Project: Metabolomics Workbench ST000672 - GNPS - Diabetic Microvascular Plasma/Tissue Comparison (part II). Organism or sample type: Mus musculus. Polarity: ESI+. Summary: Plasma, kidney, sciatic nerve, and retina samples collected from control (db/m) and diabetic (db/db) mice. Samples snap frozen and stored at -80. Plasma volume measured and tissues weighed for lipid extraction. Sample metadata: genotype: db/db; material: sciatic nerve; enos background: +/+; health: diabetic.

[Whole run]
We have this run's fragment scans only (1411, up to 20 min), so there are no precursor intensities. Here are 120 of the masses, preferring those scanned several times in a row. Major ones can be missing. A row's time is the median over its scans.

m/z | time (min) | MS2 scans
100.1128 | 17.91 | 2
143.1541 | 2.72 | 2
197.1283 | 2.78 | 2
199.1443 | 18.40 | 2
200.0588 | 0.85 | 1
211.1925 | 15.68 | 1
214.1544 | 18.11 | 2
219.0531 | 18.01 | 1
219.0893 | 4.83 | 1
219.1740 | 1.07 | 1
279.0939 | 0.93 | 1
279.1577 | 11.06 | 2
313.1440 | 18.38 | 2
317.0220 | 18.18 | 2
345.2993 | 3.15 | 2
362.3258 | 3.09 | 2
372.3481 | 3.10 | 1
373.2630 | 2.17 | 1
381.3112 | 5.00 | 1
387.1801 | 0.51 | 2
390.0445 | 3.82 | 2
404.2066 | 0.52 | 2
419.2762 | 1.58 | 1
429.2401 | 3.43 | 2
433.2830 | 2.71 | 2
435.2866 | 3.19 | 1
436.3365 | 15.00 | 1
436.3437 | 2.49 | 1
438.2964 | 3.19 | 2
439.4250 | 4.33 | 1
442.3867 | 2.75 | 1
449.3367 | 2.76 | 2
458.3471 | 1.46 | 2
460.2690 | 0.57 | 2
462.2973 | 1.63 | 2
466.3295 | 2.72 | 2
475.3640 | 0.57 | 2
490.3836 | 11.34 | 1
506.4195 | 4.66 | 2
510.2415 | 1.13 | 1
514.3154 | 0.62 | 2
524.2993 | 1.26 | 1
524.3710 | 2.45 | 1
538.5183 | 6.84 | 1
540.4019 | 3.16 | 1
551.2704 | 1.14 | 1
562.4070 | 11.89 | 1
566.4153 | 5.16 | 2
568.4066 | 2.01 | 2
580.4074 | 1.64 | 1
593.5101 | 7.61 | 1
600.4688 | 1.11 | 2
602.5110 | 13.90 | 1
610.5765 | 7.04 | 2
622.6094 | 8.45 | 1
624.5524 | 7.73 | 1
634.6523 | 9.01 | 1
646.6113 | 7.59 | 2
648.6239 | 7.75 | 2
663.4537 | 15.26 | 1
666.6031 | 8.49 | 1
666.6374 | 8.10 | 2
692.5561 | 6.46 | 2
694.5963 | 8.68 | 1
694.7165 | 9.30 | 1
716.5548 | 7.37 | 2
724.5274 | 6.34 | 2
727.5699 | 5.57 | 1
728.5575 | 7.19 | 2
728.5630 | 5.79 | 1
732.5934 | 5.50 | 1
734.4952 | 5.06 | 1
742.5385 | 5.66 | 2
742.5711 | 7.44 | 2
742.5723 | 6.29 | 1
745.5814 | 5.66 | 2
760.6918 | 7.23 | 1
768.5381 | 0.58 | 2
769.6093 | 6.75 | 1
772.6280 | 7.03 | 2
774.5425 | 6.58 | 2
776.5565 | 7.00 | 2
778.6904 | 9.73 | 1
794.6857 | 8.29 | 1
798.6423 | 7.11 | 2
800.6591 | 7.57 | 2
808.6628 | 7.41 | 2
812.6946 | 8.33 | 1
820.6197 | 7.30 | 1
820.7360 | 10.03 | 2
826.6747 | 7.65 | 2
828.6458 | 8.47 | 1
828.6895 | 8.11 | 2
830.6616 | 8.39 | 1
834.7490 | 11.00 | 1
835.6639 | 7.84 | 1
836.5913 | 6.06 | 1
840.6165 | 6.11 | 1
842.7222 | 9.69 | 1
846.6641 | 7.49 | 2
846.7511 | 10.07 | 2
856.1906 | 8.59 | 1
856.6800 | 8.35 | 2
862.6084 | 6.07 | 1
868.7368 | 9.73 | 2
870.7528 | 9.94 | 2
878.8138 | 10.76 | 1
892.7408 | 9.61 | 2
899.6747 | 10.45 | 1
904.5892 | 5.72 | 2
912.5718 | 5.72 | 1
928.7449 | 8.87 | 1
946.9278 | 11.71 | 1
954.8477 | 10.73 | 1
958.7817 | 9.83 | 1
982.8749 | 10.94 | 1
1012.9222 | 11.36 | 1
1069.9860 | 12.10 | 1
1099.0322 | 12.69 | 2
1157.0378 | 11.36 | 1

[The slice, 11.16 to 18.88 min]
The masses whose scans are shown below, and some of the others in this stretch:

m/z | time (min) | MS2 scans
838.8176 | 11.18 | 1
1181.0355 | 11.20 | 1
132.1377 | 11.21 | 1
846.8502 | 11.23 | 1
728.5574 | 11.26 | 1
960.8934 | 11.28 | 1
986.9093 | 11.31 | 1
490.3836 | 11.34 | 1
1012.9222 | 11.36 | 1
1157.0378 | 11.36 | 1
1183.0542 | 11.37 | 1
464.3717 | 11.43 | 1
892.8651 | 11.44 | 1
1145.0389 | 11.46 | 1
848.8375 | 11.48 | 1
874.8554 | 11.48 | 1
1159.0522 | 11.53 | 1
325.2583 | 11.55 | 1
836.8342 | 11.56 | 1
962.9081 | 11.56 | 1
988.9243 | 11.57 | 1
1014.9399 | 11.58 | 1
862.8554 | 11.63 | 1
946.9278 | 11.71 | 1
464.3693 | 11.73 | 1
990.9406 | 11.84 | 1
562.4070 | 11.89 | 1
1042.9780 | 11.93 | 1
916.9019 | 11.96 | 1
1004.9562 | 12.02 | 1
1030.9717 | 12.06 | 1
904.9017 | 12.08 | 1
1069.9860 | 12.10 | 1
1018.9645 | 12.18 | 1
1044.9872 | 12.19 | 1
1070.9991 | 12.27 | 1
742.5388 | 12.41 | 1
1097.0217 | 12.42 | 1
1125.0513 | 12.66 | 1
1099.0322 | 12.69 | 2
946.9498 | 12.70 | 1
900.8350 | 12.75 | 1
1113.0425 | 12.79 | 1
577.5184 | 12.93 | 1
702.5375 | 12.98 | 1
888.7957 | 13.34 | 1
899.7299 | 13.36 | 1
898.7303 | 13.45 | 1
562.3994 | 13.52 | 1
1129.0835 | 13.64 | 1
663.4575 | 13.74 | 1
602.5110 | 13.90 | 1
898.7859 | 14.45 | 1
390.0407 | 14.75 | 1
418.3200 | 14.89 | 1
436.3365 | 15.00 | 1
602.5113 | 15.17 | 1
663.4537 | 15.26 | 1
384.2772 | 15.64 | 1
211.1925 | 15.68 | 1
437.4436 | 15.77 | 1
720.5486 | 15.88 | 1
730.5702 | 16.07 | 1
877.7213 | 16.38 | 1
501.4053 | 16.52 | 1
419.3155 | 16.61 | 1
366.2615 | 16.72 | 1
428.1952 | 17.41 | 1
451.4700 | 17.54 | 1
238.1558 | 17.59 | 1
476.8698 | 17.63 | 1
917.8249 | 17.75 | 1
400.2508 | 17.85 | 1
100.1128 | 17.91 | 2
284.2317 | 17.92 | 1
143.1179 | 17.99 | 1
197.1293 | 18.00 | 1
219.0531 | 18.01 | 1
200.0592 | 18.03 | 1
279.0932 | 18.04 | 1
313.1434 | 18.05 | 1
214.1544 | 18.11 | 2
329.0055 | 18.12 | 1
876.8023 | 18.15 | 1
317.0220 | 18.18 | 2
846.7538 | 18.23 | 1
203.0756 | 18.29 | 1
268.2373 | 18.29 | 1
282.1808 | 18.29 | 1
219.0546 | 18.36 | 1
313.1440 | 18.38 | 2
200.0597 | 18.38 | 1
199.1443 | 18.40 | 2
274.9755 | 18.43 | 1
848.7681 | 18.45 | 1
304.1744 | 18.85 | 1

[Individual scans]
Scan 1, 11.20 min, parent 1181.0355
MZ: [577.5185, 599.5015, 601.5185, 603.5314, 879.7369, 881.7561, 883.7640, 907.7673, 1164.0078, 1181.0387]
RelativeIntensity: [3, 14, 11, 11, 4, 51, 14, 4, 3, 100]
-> Ion formula probably C75H138NO8+. Class: Glycerolipids.
Peak assignments: m/z 881.7561 C57H101O6+ | m/z 883.7640 C56H101NO6+• | m/z 1181.0387 C75H138NO8+ (precursor)

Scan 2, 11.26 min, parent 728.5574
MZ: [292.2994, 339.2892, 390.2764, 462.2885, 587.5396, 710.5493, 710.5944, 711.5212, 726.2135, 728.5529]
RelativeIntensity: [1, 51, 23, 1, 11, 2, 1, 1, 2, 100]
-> [M+H]+ of C41H78NO7P. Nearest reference: PE O-36:3; the fit is partial.
Peak assignments: m/z 292.2994 C20H38N+ | m/z 339.2892 C21H39O3+ | m/z 390.2764 C20H41NO4P+ | m/z 587.5396 C39H71O3+ | m/z 728.5529 C41H79NO7P+ (precursor)

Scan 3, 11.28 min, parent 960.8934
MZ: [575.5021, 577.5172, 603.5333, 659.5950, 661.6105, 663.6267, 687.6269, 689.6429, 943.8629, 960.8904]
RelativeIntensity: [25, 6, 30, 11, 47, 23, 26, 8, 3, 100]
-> [M+NH4]+ of TG 58:2, C61H114O6 (rule-based lipid annotation).
Peak assignments: m/z 575.5021 C37H67O4+ | m/z 577.5172 C37H69O4+ | m/z 603.5333 C39H71O4+ | m/z 659.5950 C43H79O4+ | m/z 661.6105 C43H81O4+ | m/z 663.6267 C43H83O4+ | m/z 687.6269 C45H83O4+ | m/z 689.6429 C45H85O4+ | m/z 960.8904 C61H118NO6+ (precursor)

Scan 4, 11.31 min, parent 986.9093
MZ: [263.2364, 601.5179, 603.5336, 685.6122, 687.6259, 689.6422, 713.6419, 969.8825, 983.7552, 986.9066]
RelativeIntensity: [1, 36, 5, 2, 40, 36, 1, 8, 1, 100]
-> triacylglycerol; TG 60:3; C63H116O6; [M+NH4]+.
Peak assignments: m/z 601.5179 C39H69O4+ | m/z 603.5336 C39H71O4+ | m/z 685.6122 C45H81O4+ | m/z 689.6422 C45H85O4+ | m/z 969.8825 C63H117O6+ | m/z 986.9066 C63H120NO6+ (precursor)

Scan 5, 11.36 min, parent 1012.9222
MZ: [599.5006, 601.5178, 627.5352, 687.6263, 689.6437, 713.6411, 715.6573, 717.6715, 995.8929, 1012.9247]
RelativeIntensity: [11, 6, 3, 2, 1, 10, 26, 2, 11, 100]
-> Ion formula C65H122NO6+; adduct and structure open.
Peak assignments: m/z 601.5178 C39H69O4+ | m/z 627.5352 C41H71O4+ | m/z 687.6263 C45H83O4+ | m/z 689.6437 C45H85O4+ | m/z 715.6573 C47H87O4+ | m/z 1012.9247 C65H122NO6+ (precursor)

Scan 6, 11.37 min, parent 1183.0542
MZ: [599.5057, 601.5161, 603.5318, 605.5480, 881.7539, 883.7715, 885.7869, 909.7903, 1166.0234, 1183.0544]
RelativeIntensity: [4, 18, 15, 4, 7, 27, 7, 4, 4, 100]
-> Ion formula C75H140NO8+; adduct and structure open.

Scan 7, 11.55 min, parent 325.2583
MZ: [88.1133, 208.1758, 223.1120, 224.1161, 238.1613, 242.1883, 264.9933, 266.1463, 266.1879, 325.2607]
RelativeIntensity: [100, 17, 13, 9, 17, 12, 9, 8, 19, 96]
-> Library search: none. No confident formula. By mass alone: 88.1133 C5H14N+.

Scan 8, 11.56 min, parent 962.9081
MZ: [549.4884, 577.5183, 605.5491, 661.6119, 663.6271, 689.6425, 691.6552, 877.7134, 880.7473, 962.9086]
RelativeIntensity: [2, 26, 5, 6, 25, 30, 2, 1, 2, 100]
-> triacylglycerol; TG 58:1; C61H116O6; [M+NH4]+.
Peak assignments: m/z 549.4884 C35H65O4+ | m/z 577.5183 C37H69O4+ | m/z 605.5491 C39H73O4+ | m/z 661.6119 C43H81O4+ | m/z 663.6271 C43H83O4+ | m/z 689.6425 C45H85O4+ | m/z 962.9086 C61H120NO6+ (precursor)

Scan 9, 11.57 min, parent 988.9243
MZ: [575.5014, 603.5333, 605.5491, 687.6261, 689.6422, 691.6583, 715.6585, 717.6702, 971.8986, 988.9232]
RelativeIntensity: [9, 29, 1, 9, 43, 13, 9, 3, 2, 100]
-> Lipid: TG 60:2 (C63H118O6, [M+NH4]+).
Peak assignments: m/z 575.5014 C37H67O4+ | m/z 603.5333 C39H71O4+ | m/z 687.6261 C45H83O4+ | m/z 689.6422 C45H85O4+ | m/z 691.6583 C45H87O4+ | m/z 715.6585 C47H87O4+ | m/z 971.8986 C63H119O6+ | m/z 988.9232 C63H122NO6+ (precursor)

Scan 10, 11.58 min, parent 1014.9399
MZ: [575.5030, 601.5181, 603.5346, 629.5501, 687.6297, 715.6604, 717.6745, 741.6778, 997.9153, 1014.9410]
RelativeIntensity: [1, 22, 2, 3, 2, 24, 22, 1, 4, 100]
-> triacylglycerol; TG 62:3; C65H120O6; [M+NH4]+.
Peak assignments: m/z 575.5030 C37H67O4+ | m/z 601.5181 C39H69O4+ | m/z 603.5346 C39H71O4+ | m/z 629.5501 C41H73O4+ | m/z 687.6297 C45H83O4+ | m/z 715.6604 C47H87O4+ | m/z 717.6745 C47H89O4+ | m/z 741.6778 C49H89O4+ | m/z 997.9153 C65H121O6+ | m/z 1014.9410 C65H124NO6+ (precursor)

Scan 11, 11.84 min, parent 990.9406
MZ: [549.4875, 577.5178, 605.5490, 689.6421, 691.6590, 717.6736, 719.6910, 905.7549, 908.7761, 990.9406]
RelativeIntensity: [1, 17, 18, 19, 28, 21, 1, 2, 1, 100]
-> Lipid: TG 60:1 (C63H120O6, [M+NH4]+).
Peak assignments: m/z 577.5178 C37H69O4+ | m/z 605.5490 C39H73O4+ | m/z 689.6421 C45H85O4+ | m/z 691.6590 C45H87O4+ | m/z 717.6736 C47H89O4+ | m/z 990.9406 C63H124NO6+ (precursor)

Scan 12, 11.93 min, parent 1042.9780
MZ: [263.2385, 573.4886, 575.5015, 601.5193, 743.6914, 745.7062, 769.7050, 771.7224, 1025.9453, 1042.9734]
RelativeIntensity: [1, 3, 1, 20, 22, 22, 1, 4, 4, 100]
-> Ion formula probably C67H128NO6+.
Peak assignments: m/z 601.5193 C39H69O4+ | m/z 743.6914 C49H91O4+ | m/z 745.7062 C49H93O4+ | m/z 769.7050 C51H93O4+ | m/z 771.7224 C51H95O4+ | m/z 1025.9453 C67H125O6+ | m/z 1042.9734 C67H128NO6+ (precursor)

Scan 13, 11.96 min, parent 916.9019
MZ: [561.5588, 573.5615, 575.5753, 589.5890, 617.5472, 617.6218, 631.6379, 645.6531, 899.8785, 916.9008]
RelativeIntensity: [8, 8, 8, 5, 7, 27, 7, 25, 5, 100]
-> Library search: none. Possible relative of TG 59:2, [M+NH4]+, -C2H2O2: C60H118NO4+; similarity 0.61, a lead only. No confident formula. Mass differences fit NH3 to 899.8785.

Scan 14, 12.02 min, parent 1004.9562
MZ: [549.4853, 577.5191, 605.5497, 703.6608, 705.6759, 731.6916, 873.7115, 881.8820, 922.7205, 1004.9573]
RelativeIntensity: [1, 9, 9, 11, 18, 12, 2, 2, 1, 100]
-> [M+NH4]+ of TG 61:1, C64H122O6 (rule-based lipid annotation).
Peak assignments: m/z 577.5191 C37H69O4+ | m/z 605.5497 C39H73O4+ | m/z 703.6608 C46H87O4+ | m/z 705.6759 C46H89O4+ | m/z 731.6916 C48H91O4+ | m/z 1004.9573 C64H126NO6+ (precursor)

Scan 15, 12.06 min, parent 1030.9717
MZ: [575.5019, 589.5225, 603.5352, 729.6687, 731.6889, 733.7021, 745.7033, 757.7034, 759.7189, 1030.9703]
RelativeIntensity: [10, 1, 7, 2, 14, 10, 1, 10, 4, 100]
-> Ion formula probably C66H128NO6+.
Peak assignments: m/z 575.5019 C37H67O4+ | m/z 589.5225 C38H69O4+ | m/z 603.5352 C39H71O4+ | m/z 729.6687 C47H87NO4+• | m/z 731.6889 C48H91O4+ | m/z 1030.9703 C66H128NO6+ (precursor)

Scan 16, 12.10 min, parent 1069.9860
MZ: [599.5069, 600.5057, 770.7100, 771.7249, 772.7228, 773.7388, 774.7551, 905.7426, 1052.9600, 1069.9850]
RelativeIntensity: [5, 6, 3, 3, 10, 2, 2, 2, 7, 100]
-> Ion formula probably C69H130NO6+. What was isolated is the M+1 isotope of that ion.

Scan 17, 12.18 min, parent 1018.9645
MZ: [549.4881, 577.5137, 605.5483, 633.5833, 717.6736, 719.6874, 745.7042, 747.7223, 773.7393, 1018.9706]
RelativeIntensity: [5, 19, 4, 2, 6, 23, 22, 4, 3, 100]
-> Ion formula C65H128NO6+; adduct and structure open.

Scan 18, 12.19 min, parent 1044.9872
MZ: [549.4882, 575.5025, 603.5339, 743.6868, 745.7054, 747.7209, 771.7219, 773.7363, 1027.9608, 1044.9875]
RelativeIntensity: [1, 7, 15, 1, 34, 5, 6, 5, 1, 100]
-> Ion formula probably C67H130NO6+.
Peak assignments: m/z 575.5025 C37H67O4+ | m/z 603.5339 C39H71O4+ | m/z 745.7054 C49H93O4+ | m/z 747.7209 C49H95O4+ | m/z 771.7219 C51H95O4+ | m/z 773.7363 C51H97O4+ | m/z 1044.9875 C67H130NO6+ (precursor)

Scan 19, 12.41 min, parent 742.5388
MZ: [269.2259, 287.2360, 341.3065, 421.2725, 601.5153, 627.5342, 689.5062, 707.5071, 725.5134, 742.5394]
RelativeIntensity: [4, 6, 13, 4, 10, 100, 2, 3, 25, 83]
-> Ion formula C41H77NO8P+; adduct and structure open.
Peak assignments: m/z 269.2259 C20H29+ | m/z 287.2360 C20H31O+ | m/z 341.3065 C21H41O3+ | m/z 421.2725 C21H42O6P+ | m/z 725.5134 C41H74O8P+ | m/z 742.5394 C41H77NO8P+ (precursor)

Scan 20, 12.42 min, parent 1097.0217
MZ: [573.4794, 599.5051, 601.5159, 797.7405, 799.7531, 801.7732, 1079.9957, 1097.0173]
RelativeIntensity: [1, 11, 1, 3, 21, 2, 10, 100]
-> Ion C71H134NO6+, likely [M+NH4]+ of C71H130O6; structure open.
Peak assignments: m/z 797.7405 C53H97O4+ | m/z 799.7531 C53H99O4+ | m/z 801.7732 C53H101O4+ | m/z 1079.9957 C71H131O6+ | m/z 1097.0173 C71H134NO6+ (precursor)

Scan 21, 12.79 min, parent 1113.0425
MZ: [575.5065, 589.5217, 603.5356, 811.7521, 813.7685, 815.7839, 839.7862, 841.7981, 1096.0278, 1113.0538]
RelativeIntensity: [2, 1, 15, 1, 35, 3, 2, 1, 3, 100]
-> Ion C72H138NO6+, likely [M+NH4]+ of C72H134O6; structure open. Class: Glycerolipids.
Peak assignments: m/z 813.7685 C54H101O4+ | m/z 815.7839 C54H103O4+ | m/z 839.7862 C56H103O4+ | m/z 1096.0278 C72H135O6+ | m/z 1113.0538 C72H138NO6+ (precursor)

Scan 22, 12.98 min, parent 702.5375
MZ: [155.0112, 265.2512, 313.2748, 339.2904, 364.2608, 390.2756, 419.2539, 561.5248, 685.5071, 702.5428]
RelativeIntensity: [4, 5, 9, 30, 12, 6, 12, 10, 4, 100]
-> Ion C39H77NO7P+, likely [M+H]+ of C39H76NO7P; structure open.
Peak assignments: m/z 155.0112 C3H8O5P+ | m/z 313.2748 C19H37O3+ | m/z 339.2904 C21H39O3+ | m/z 364.2608 C18H39NO4P+ | m/z 390.2756 C20H41NO4P+ | m/z 561.5248 C37H69O3+ | m/z 702.5428 C39H77NO7P+ (precursor)

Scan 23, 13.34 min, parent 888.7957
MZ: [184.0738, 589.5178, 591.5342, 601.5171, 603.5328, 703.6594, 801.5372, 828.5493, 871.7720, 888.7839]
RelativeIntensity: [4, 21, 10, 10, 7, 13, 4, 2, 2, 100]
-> [M+NH4]+ of TG 53:3, C56H102O6 (rule-based lipid annotation).
Peak assignments: m/z 589.5178 C38H69O4+ | m/z 591.5342 C38H71O4+ | m/z 601.5171 C39H69O4+ | m/z 603.5328 C39H71O4+ | m/z 703.6594 C46H87O4+ | m/z 871.7720 C56H103O6+

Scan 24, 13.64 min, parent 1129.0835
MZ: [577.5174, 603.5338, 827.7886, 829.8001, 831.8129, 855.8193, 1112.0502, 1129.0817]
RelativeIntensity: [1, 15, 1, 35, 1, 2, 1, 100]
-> Ion formula probably C73H142NO6+.
Peak assignments: m/z 829.8001 C55H105O4+ | m/z 855.8193 C57H107O4+ | m/z 1129.0817 C73H142NO6+ (precursor)

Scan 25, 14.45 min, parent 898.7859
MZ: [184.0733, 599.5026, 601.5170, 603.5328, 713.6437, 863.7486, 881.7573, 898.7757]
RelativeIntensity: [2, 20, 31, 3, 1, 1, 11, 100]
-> [M+NH4]+ of TG 54:5, C57H100O6 (rule-based lipid annotation). Sum composition; the individual chains are not resolved.
Peak assignments: m/z 599.5026 C39H67O4+ | m/z 601.5170 C39H69O4+ | m/z 603.5328 C39H71O4+ | m/z 713.6437 C47H85O4+ | m/z 881.7573 C57H101O6+

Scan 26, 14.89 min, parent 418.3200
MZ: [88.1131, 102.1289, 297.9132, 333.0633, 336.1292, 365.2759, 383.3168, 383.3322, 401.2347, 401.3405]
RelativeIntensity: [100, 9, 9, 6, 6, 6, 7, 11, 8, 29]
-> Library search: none. No confident formula. By mass alone: 102.1289 C6H16N+, 88.1131 C5H14N+.

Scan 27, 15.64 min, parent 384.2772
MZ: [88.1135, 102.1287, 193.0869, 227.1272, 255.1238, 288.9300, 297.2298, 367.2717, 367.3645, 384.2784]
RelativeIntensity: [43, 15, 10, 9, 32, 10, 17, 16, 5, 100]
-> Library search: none. No confident formula. By mass alone: 102.1287 C6H16N+.

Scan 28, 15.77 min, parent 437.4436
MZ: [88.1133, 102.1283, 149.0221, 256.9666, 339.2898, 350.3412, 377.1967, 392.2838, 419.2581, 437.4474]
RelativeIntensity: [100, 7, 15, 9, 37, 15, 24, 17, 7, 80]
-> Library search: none. No confident formula. By mass alone: 102.1283 C6H16N+, 88.1133 C5H14N+.

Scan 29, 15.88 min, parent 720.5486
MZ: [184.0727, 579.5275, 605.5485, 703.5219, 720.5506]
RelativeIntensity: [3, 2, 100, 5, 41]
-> Ion formula C39H79NO8P+; adduct and structure open.

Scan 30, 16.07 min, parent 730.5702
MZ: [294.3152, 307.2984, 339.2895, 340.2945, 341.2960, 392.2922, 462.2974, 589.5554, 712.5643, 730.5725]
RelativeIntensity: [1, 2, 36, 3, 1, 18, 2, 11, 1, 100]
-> Ion C41H81NO7P+, likely [M+H]+ of C41H80NO7P; structure open. Class: Glycerophospholipids.
Peak assignments: m/z 339.2895 C21H39O3+ | m/z 392.2922 C20H43NO4P+ | m/z 462.2974 C23H45NO6P+ | m/z 589.5554 C39H73O3+ | m/z 730.5725 C41H81NO7P+ (precursor)

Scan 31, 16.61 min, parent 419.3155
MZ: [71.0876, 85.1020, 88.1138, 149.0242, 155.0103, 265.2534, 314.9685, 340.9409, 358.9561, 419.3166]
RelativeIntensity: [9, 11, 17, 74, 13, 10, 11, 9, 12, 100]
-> Ion C26H43O4+, likely [M+H]+ of C26H42O4; structure open.
Candidates for C26H42O4 [M+H]+, with the chance of each: Diisononyl phthalate, CC(C)CCCCCCOC(=O)c1ccccc1C(=O)OCCCCCCC(C)C 28% | Dinonyl phthalate, CCCCCCCCCOC(=O)c1ccccc1C(=O)OCCCCCCCCC 5% | bis(4,5-dimethylheptyl) benzene-1,2-dicarboxylate, CCC(C)C(C)CCCOC(=O)c1ccccc1C(=O)OCCCC(C)C(C)CC 5% | Octyl decyl phthalate, CCCCCCCCCCOC(=O)c1ccccc1C(=O)OCCCCCCCC 4% | bis(3,4,5-trimethylhexyl) benzene-1,2-dicarboxylate, CC(C)C(C)C(C)CCOC(=O)c1ccccc1C(=O)OCCC(C)C(C)C(C)C 4% | not listed 54%
Peak assignments: m/z 85.1020 C6H13+ | m/z 149.0242 C8H5O3+ | m/z 265.2534 C18H33O+ | m/z 419.3166 C26H43O4+ (precursor)

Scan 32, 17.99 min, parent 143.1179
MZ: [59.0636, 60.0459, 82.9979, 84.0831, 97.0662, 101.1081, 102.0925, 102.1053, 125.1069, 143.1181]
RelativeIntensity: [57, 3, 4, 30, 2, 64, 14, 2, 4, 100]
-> Ion C7H15N2O+, likely [M+H]+ of C7H14N2O; structure open.

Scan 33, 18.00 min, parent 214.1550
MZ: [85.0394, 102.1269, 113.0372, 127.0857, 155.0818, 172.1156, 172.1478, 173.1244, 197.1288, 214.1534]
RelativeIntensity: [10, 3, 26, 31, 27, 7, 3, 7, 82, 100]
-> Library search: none. No confident formula. Mass differences fit NH3 to 197.1288, C3H9N to 155.0818. By mass alone: 85.0394 C3H5N2O+.

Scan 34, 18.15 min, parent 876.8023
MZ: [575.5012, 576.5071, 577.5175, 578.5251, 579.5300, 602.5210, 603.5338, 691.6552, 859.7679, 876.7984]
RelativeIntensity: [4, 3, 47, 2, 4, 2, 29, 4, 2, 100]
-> Lipid: TG 52:2 (C55H102O6, [M+NH4]+).
Peak assignments: m/z 577.5175 C37H69O4+ | m/z 603.5338 C39H71O4+ | m/z 876.7984 C55H106NO6+ (precursor)

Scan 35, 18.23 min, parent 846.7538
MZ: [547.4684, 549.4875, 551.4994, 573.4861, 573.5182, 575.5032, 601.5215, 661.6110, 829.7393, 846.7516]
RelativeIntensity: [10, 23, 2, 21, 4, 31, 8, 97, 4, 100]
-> [M+NH4]+ of TG 50:3, C53H96O6 (rule-based lipid annotation).
Peak assignments: m/z 549.4875 C35H65O4+ | m/z 573.4861 C37H65O4+ | m/z 575.5032 C37H67O4+ | m/z 601.5215 C39H69O4+ | m/z 661.6110 C43H81O4+ | m/z 846.7516 C53H100NO6+ (precursor)

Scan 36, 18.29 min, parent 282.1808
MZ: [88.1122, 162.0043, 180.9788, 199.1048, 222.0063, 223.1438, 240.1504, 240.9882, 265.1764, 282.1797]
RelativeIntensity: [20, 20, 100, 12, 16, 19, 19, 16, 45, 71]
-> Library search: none. No confident formula. By mass alone: 88.1122 C5H14N+.

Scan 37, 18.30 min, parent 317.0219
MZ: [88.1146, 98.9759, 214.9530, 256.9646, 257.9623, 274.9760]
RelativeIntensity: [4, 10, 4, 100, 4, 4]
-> Reads as inorganic or metal-containing ion.

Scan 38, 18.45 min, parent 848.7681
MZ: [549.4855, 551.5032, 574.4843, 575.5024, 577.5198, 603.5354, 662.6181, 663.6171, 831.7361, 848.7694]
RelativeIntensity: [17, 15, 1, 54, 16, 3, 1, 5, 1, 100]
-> triacylglycerol; TG 50:2; C53H98O6; [M+NH4]+.
Peak assignments: m/z 551.5032 C35H67O4+ | m/z 575.5024 C37H67O4+ | m/z 577.5198 C37H69O4+ | m/z 603.5354 C39H71O4+ | m/z 848.7694 C53H102NO6+ (precursor)

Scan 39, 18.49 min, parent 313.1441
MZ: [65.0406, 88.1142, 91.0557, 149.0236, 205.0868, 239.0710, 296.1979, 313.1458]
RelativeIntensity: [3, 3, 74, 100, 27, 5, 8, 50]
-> [M+H]+ of C19H20O4; probably Benzyl butyl phthalate, CCCCOC(=O)c1ccccc1C(=O)OCc1ccccc1 or a near isomer.
Candidates for C19H20O4 [M+H]+, with the chance of each: Benzyl butyl phthalate, CCCCOC(=O)c1ccccc1C(=O)OCc1ccccc1 45% | not listed 55%
Peak assignments: m/z 149.0236 C8H5O3+ | m/z 205.0868 C12H13O3+ | m/z 239.0710 C15H11O3+ | m/z 313.1458 C19H21O4+ (precursor)

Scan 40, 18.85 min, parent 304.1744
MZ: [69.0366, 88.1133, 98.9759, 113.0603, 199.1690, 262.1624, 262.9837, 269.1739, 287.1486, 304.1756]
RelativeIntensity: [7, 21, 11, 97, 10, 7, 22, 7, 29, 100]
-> Ion formula C14H26NO6+; adduct and structure open.
Peak assignments: m/z 113.0603 C6H9O2+ | m/z 199.1690 C12H23O2+ | m/z 287.1486 C14H23O6+ | m/z 304.1756 C14H26NO6+ (precursor)

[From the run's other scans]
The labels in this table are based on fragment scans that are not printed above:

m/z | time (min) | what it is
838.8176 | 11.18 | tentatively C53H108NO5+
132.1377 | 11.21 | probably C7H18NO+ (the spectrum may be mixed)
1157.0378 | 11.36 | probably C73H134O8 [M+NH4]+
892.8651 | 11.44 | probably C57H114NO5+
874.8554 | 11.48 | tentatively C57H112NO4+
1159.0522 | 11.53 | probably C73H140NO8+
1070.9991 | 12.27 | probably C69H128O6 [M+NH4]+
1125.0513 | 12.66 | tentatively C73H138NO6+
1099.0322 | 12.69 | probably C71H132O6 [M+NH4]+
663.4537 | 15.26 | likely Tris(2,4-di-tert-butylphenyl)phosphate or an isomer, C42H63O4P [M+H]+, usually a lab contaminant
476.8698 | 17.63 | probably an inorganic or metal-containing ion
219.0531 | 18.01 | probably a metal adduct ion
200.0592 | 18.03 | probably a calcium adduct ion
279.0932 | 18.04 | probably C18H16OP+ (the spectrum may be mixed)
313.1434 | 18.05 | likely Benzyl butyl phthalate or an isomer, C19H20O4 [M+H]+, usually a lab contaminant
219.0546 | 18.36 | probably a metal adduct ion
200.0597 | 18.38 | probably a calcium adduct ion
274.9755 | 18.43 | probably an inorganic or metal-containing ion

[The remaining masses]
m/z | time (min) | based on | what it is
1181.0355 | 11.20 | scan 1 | tentatively C75H138NO8+
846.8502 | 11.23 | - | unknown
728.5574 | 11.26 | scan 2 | tentatively PE O-36:3 or an isomer, C41H78NO7P [M+H]+
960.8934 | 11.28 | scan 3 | TG 58:2, C61H114O6 [M+NH4]+
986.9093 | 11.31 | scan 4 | TG 60:3, C63H116O6 [M+NH4]+
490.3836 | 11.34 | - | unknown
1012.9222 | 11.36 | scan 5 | C65H122NO6+
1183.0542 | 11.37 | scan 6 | probably C75H140NO8+
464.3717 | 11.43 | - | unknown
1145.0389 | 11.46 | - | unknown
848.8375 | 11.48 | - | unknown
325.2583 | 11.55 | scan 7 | unknown
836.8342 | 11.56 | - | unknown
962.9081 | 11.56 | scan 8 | TG 58:1, C61H116O6 [M+NH4]+
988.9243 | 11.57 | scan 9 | TG 60:2, C63H118O6 [M+NH4]+
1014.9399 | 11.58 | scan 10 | TG 62:3, C65H120O6 [M+NH4]+
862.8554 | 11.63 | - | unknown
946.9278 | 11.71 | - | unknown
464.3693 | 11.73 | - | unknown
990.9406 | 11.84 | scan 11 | TG 60:1, C63H120O6 [M+NH4]+
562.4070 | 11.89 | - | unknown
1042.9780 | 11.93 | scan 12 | tentatively C67H128NO6+
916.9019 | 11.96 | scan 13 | unknown
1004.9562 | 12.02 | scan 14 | TG 61:1, C64H122O6 [M+NH4]+
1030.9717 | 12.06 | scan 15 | tentatively C66H128NO6+
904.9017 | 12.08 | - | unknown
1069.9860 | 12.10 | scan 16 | perhaps an isotope peak of C69H130NO6+
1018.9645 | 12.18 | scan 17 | probably C65H128NO6+
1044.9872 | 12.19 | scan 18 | tentatively C67H130NO6+
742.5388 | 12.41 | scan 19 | C41H77NO8P+
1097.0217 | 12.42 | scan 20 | probably C71H130O6 [M+NH4]+
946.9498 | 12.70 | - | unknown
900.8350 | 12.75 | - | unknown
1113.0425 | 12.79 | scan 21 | probably C72H134O6 [M+NH4]+
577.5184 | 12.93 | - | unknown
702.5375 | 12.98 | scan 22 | probably C39H76NO7P [M+H]+
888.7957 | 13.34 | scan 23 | TG 53:3, C56H102O6 [M+NH4]+
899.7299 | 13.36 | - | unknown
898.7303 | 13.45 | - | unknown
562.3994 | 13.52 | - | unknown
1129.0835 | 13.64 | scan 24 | tentatively C73H142NO6+
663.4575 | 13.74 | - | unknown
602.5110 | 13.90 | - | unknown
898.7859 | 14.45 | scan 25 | TG 54:5, C57H100O6 [M+NH4]+
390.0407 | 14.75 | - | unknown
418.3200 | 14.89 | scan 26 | unknown
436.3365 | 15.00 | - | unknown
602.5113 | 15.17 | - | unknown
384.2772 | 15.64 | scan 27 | unknown
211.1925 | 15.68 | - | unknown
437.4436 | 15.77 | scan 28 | unknown
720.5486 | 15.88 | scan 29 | C39H79NO8P+
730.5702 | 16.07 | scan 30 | probably C41H80NO7P [M+H]+
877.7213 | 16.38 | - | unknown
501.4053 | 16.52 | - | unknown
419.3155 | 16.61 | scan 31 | probably C26H42O4 [M+H]+
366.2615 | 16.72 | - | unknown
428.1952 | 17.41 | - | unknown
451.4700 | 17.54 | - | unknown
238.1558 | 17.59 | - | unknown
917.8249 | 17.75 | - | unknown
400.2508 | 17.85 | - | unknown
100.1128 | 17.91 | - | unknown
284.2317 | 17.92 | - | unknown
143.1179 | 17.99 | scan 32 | probably C7H14N2O [M+H]+
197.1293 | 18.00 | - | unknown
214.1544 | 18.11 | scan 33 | unknown
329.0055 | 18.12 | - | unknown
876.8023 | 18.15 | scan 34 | TG 52:2, C55H102O6 [M+NH4]+
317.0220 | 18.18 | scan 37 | probably an inorganic or metal-containing ion
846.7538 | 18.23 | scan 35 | TG 50:3, C53H96O6 [M+NH4]+
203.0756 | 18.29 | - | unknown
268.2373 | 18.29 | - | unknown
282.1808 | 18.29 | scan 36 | unknown
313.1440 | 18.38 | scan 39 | likely Benzyl butyl phthalate or an isomer, C19H20O4 [M+H]+, usually a lab contaminant
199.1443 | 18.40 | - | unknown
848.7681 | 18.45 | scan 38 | TG 50:2, C53H98O6 [M+NH4]+
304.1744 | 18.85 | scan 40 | C14H26NO6+